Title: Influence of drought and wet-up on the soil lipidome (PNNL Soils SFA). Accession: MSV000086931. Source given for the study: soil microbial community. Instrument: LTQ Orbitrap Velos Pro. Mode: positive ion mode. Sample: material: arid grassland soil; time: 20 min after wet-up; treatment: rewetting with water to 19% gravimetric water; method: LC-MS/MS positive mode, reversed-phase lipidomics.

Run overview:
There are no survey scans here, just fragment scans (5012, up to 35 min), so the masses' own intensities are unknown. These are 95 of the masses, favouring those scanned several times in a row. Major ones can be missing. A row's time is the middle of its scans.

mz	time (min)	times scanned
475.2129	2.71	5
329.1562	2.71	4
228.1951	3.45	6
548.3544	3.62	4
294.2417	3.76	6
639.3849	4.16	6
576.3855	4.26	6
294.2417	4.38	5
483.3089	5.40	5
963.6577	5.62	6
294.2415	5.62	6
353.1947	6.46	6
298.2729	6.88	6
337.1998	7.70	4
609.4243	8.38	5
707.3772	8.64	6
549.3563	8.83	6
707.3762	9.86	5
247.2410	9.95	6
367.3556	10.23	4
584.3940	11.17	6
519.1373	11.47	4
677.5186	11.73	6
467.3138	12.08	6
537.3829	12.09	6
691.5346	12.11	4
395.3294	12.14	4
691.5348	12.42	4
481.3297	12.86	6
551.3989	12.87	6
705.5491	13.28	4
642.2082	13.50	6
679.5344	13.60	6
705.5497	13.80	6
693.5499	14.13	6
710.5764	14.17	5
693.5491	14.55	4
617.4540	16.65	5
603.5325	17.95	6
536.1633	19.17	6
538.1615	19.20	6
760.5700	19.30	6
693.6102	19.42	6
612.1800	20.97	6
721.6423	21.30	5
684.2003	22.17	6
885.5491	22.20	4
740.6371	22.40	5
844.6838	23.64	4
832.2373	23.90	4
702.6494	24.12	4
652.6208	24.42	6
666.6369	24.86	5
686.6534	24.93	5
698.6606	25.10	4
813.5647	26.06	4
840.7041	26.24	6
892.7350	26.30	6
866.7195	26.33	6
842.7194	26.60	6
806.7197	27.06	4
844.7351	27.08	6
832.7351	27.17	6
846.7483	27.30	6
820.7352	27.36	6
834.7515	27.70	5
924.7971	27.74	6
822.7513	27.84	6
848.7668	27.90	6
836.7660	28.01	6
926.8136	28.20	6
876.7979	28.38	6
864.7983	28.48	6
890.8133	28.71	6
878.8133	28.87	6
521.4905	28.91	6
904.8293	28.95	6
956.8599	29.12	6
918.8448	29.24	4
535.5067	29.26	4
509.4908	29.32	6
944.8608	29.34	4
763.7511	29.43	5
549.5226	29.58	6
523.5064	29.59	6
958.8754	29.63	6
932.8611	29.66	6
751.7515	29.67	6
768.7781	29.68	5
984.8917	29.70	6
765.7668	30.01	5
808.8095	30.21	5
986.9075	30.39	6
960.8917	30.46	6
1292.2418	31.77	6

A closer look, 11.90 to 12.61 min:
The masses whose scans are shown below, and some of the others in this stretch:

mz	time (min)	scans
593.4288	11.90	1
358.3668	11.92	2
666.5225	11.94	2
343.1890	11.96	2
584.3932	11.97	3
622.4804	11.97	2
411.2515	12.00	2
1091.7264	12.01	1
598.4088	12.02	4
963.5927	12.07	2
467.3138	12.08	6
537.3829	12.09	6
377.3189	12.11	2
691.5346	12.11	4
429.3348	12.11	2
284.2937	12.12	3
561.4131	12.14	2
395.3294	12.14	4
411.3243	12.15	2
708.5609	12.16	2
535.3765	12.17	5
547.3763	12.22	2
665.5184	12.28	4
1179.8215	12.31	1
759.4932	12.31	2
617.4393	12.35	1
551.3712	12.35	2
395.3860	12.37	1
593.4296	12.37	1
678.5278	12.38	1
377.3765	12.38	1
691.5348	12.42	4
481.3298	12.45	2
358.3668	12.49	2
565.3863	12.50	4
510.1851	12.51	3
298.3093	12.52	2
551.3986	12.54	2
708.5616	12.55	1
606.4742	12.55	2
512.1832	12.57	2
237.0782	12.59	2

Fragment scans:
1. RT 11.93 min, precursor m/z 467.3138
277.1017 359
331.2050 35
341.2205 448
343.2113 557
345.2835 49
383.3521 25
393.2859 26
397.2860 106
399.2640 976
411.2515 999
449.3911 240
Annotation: Ion formula probably C30H43O4+. This scan alone may not settle the call. Much of the strong signal is not assigned to this ion.

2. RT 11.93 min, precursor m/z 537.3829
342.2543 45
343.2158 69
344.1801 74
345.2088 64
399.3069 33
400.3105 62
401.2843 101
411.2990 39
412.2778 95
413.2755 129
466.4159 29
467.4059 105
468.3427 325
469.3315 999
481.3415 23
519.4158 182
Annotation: Ion formula probably C35H51O4+. What was isolated is the M+2 isotope of that ion. Confidence 0.58.

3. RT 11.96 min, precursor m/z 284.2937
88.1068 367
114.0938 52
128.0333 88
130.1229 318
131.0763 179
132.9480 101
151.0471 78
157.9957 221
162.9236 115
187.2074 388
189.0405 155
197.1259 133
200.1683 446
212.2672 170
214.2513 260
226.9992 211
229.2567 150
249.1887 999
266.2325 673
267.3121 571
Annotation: Ion formula probably C18H38NO+.

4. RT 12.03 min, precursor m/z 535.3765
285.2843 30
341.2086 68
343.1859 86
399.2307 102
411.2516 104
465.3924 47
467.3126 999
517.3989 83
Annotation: Ion formula probably C35H51O4+. Confidence 0.75. Likely class: Prenol lipids. This scan alone may not settle the call.
Peak assignments: m/z 341.2086 C22H29O3+ (loss of C13H22O); m/z 411.2516 C26H35O4+ (loss of C9H16); m/z 467.3126 C30H43O4+ (loss of C5H8)

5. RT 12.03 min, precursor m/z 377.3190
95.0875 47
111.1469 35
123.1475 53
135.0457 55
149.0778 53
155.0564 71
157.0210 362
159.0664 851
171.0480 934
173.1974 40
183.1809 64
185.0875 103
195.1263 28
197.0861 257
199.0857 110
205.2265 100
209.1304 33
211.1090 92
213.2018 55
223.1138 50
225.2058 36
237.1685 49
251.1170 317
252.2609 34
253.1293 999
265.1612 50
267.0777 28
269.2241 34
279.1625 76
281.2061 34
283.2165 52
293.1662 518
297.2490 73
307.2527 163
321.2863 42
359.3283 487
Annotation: Composition C28H41+; not identified further. This scan alone may not settle the call. Much of the strong signal is not assigned to this ion.

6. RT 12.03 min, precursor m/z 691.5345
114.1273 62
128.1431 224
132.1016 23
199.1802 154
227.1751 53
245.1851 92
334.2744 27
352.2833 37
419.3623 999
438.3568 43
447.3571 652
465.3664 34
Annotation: Ion formula probably C39H71N4O6+. Confidence 0.54.
Peak assignments: m/z 114.1273 C7H16N+; m/z 128.1431 C8H18N+; m/z 199.1802 C11H23N2O+; m/z 227.1751 C12H23N2O2+; m/z 245.1851 C12H25N2O3+; m/z 419.3623 C26H47N2O2+; m/z 438.3568 C26H48NO4+; m/z 447.3571 C27H47N2O3+

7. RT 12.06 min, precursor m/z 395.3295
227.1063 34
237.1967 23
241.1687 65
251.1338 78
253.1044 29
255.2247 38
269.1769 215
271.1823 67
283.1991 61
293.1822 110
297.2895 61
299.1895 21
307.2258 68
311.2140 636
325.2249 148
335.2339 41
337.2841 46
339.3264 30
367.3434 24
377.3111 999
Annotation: Composition C28H43O+; not identified further. This scan alone may not settle the call. Much of the strong signal is not assigned to this ion.

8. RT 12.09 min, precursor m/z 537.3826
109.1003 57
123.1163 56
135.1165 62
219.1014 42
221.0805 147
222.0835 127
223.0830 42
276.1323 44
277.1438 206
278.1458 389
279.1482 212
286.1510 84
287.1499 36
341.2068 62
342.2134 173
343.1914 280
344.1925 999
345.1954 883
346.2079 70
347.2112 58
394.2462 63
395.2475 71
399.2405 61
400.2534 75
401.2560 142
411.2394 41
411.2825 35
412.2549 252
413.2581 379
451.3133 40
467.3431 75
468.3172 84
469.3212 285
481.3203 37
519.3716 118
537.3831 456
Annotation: Precursor loses H2O to 519.3716, C5H8 to 469.3212. Low-mass fragments fit 135.1165 C10H15+, 123.1163 C9H15+, 109.1003 C8H13+. No formula scored well. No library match.

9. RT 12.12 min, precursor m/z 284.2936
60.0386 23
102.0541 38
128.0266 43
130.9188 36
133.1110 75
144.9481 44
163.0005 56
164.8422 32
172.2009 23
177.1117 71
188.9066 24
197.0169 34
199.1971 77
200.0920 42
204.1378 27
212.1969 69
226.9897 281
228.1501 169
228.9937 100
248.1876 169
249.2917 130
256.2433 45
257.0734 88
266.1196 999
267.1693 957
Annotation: Ion formula probably C18H38NO+. Much of the strong signal is not assigned to this ion.

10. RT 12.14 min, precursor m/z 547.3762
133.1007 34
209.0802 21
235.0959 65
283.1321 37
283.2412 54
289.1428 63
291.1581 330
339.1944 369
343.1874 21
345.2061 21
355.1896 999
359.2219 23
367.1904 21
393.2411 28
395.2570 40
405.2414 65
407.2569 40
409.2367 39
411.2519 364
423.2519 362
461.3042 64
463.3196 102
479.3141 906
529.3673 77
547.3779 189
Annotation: Ion formula probably C36H51O4+. Another ion of the same compound would help confirm this. Confidence 0.60.
Peak assignments: m/z 235.0959 C13H15O4+; m/z 283.2412 C21H31+; m/z 289.1428 C17H21O4+; m/z 291.1581 C17H23O4+; m/z 339.1944 C22H27O3+; m/z 355.1896 C22H27O4+ (loss of C14H24); m/z 395.2570 C26H35O3+ (loss of C10H16O); m/z 405.2414 C27H33O3+ (loss of C9H18O); m/z 411.2519 C26H35O4+ (loss of C10H16); m/z 423.2519 C27H35O4+ (loss of C9H16); m/z 461.3042 C31H41O3+ (loss of C5H10O); m/z 463.3196 C31H43O3+ (loss of C5H8O); m/z 479.3141 C31H43O4+ (loss of C5H8); m/z 529.3673 C36H49O3+ (loss of H2O); m/z 547.3779 C36H51O4+ (precursor)

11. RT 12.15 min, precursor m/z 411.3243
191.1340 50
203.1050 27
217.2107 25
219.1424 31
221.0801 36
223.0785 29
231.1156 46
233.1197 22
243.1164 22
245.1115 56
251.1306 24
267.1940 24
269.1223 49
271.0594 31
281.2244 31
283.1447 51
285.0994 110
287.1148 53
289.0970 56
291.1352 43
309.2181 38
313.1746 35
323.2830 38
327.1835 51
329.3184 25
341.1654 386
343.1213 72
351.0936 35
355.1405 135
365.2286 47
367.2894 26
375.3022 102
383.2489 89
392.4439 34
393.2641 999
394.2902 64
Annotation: Composition C28H43O2+; not identified further. Another ion of the same compound would help confirm this. Much of the strong signal is not assigned to this ion.

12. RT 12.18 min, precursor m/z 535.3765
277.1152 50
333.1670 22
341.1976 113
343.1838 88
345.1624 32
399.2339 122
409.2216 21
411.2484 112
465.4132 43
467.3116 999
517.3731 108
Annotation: Ion formula probably C35H51O4+. This scan alone may not settle the call.

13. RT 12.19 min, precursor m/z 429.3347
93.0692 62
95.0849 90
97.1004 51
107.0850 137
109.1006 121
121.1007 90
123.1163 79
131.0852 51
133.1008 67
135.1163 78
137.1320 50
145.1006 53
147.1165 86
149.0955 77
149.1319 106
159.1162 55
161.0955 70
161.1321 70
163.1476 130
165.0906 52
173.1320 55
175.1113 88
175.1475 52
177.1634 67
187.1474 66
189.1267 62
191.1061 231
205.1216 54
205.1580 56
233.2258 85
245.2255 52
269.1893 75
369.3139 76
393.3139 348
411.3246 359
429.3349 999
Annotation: C28H45O3+; most likely C28H44O3 as [M+H]+. No structure assigned. Confidence 0.73.
Peak assignments: m/z 93.0692 C7H9+; m/z 95.0849 C7H11+; m/z 97.1004 C7H13+; m/z 107.0850 C8H11+; m/z 109.1006 C8H13+; m/z 121.1007 C9H13+; m/z 123.1163 C9H15+; m/z 131.0852 C10H11+; m/z 133.1008 C10H13+; m/z 135.1163 C10H15+; m/z 137.1320 C10H17+; m/z 145.1006 C11H13+; m/z 147.1165 C11H15+; m/z 149.0955 C10H13O+; m/z 149.1319 C11H17+; m/z 159.1162 C12H15+; m/z 161.0955 C11H13O+; m/z 161.1321 C12H17+; m/z 163.1476 C12H19+; m/z 165.0906 C10H13O2+; m/z 173.1320 C13H17+; m/z 175.1113 C12H15O+; m/z 175.1475 C13H19+; m/z 177.1634 C13H21+; m/z 187.1474 C14H19+; m/z 189.1267 C13H17O+; m/z 191.1061 C12H15O2+; m/z 205.1216 C13H17O2+; m/z 205.1580 C14H21O+; m/z 233.2258 C17H29+ (loss of C11H16O3); m/z 245.2255 C18H29+ (loss of C10H16O3); m/z 269.1893 C19H25O+ (loss of C9H20O2); m/z 369.3139 C26H41O+ (loss of C2H4O2); m/z 393.3139 C28H41O+ (loss of 2 H2O); m/z 411.3246 C28H43O2+ (loss of H2O); m/z 429.3349 C28H45O3+ (precursor)
Candidates for C28H44O3 [M+H]+, with the chance of each: Ergosterol peroxide, CC(C)C(C)C=CC(C)C1CCC2C1(C)CCC1C23C=CC2(CC(O)CCC12C)OO3 (0.18); CC1=CCCC2(C)C(CCC2C(C)C=CC(C)C(C)C)C(=O)CC2OC(CC1)CC2=O (0.07); CC(C)C(C)C=CC(C)C1CCC2C(=CC3OOCC4=C3CC(O)CC4)CCCC21C (0.03); other (0.72)

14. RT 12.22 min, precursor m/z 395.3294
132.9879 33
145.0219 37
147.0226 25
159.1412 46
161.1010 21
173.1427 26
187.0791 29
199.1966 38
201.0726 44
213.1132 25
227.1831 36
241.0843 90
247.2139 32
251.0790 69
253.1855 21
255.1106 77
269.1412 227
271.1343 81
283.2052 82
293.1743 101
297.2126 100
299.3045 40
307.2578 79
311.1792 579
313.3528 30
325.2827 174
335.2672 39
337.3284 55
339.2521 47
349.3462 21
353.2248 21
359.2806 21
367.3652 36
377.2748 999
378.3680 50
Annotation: Composition C28H43O+; not identified further. This scan alone may not settle the call. Much of the strong signal is not assigned to this ion.

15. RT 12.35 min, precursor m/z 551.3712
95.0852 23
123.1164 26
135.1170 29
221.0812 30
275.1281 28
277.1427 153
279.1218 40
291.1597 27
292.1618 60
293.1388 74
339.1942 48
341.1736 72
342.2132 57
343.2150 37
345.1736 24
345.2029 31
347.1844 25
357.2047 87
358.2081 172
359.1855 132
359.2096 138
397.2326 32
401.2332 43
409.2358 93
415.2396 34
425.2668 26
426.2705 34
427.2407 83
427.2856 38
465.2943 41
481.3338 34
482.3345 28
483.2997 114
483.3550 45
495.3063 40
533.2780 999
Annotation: Ion formula probably C35H51O5+. Another ion of the same compound would help confirm this. Much of the strong signal is not assigned to this ion.

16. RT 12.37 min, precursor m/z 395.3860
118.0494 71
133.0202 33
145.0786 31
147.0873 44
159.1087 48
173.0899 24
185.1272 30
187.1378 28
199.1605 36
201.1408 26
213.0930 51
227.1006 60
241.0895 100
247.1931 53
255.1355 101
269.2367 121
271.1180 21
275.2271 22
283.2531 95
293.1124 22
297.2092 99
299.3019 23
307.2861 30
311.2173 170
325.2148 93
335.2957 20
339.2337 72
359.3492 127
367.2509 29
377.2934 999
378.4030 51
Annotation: Ion formula probably C26H51O2+. Another ion of the same compound would help confirm this. Much of the strong signal is not assigned to this ion.

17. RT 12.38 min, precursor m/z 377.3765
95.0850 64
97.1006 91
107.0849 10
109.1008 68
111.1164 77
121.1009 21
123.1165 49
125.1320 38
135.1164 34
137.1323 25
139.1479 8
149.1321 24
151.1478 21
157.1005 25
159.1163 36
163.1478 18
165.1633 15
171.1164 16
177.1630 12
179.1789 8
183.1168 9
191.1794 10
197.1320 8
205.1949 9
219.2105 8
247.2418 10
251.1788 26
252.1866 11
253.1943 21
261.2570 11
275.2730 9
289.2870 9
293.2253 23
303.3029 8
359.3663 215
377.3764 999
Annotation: Ion formula probably C26H49O+. Confidence 0.86.
Peak assignments: m/z 95.0850 C7H11+; m/z 97.1006 C7H13+; m/z 107.0849 C8H11+; m/z 109.1008 C8H13+; m/z 111.1164 C8H15+; m/z 121.1009 C9H13+; m/z 123.1165 C9H15+; m/z 125.1320 C9H17+; m/z 135.1164 C10H15+; m/z 137.1323 C10H17+; m/z 149.1321 C11H17+; m/z 151.1478 C11H19+; m/z 163.1478 C12H19+; m/z 165.1633 C12H21+; m/z 177.1630 C13H21+; m/z 191.1794 C14H23+ (loss of C12H26O); m/z 205.1949 C15H25+ (loss of C11H24O); m/z 247.2418 C18H31+ (loss of C8H18O); m/z 261.2570 C19H33+ (loss of C7H16O); m/z 275.2730 C20H35+ (loss of C6H14O); m/z 289.2870 C21H37+ (loss of C5H12O); m/z 359.3663 C26H47+ (loss of H2O); m/z 377.3764 C26H49O+ (precursor)

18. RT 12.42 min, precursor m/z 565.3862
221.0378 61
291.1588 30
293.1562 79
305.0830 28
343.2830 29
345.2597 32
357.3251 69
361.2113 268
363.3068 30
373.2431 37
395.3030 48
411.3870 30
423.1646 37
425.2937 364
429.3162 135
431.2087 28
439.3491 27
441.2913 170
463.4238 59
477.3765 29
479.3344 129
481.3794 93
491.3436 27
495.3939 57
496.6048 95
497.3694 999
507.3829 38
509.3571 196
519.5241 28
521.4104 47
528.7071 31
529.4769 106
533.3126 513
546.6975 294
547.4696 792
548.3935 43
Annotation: Ion formula probably C36H53O5+. This scan alone may not settle the call. Much of the strong signal is not assigned to this ion.

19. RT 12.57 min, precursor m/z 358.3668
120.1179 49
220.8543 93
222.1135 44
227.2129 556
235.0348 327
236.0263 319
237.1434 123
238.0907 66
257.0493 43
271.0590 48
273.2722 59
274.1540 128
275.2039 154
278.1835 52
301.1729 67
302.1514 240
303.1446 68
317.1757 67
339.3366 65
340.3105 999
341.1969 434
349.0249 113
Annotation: Ion formula probably C22H48NO2+. This scan alone may not settle the call.

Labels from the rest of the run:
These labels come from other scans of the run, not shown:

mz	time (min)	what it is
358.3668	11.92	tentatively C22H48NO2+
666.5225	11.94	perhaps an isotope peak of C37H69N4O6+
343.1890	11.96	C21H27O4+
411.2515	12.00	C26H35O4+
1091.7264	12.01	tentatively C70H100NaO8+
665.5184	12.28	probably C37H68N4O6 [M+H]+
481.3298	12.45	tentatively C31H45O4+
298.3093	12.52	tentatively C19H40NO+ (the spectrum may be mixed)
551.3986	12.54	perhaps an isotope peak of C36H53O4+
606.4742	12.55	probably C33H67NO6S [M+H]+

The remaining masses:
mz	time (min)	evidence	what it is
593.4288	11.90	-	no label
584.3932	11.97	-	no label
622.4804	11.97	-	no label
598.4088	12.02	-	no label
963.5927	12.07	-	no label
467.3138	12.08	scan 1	tentatively C30H43O4+ (the spectrum may be mixed)
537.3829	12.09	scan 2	perhaps an isotope peak of C35H51O4+
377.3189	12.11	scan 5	probably C28H41+ (the spectrum may be mixed)
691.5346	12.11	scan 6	tentatively C39H71N4O6+
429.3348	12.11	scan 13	probably C28H44O3 [M+H]+
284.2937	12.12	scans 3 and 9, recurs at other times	tentatively C18H38NO+ (perhaps background, or a peak's tail)
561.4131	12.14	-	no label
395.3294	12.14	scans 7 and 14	probably C28H43O+ (the spectrum may be mixed)
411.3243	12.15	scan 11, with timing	probably [M+H-H2O]+ of the molecule that gives 429.3348 (C28H44O3)
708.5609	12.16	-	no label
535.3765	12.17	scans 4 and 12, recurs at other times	tentatively C35H51O4+ (perhaps background, or a peak's tail)
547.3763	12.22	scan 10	tentatively C36H51O4+
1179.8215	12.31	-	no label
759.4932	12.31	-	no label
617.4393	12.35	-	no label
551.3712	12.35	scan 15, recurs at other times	tentatively C35H51O5+ (the spectrum may be mixed) (perhaps background, or a peak's tail)
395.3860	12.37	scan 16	tentatively C26H51O2+ (the spectrum may be mixed)
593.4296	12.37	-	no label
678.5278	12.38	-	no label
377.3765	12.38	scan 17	tentatively C26H49O+
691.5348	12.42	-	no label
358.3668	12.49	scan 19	tentatively C22H48NO2+
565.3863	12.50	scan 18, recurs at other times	tentatively C36H53O5+ (the spectrum may be mixed) (perhaps background, or a peak's tail)
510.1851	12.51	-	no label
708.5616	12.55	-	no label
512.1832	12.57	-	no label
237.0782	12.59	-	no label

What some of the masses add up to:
- At 12.11 min, 2 masses probably come from one molecule, C28H44O3: 429.3348 [M+H]+ and 411.3243 [M+H-H2O]+.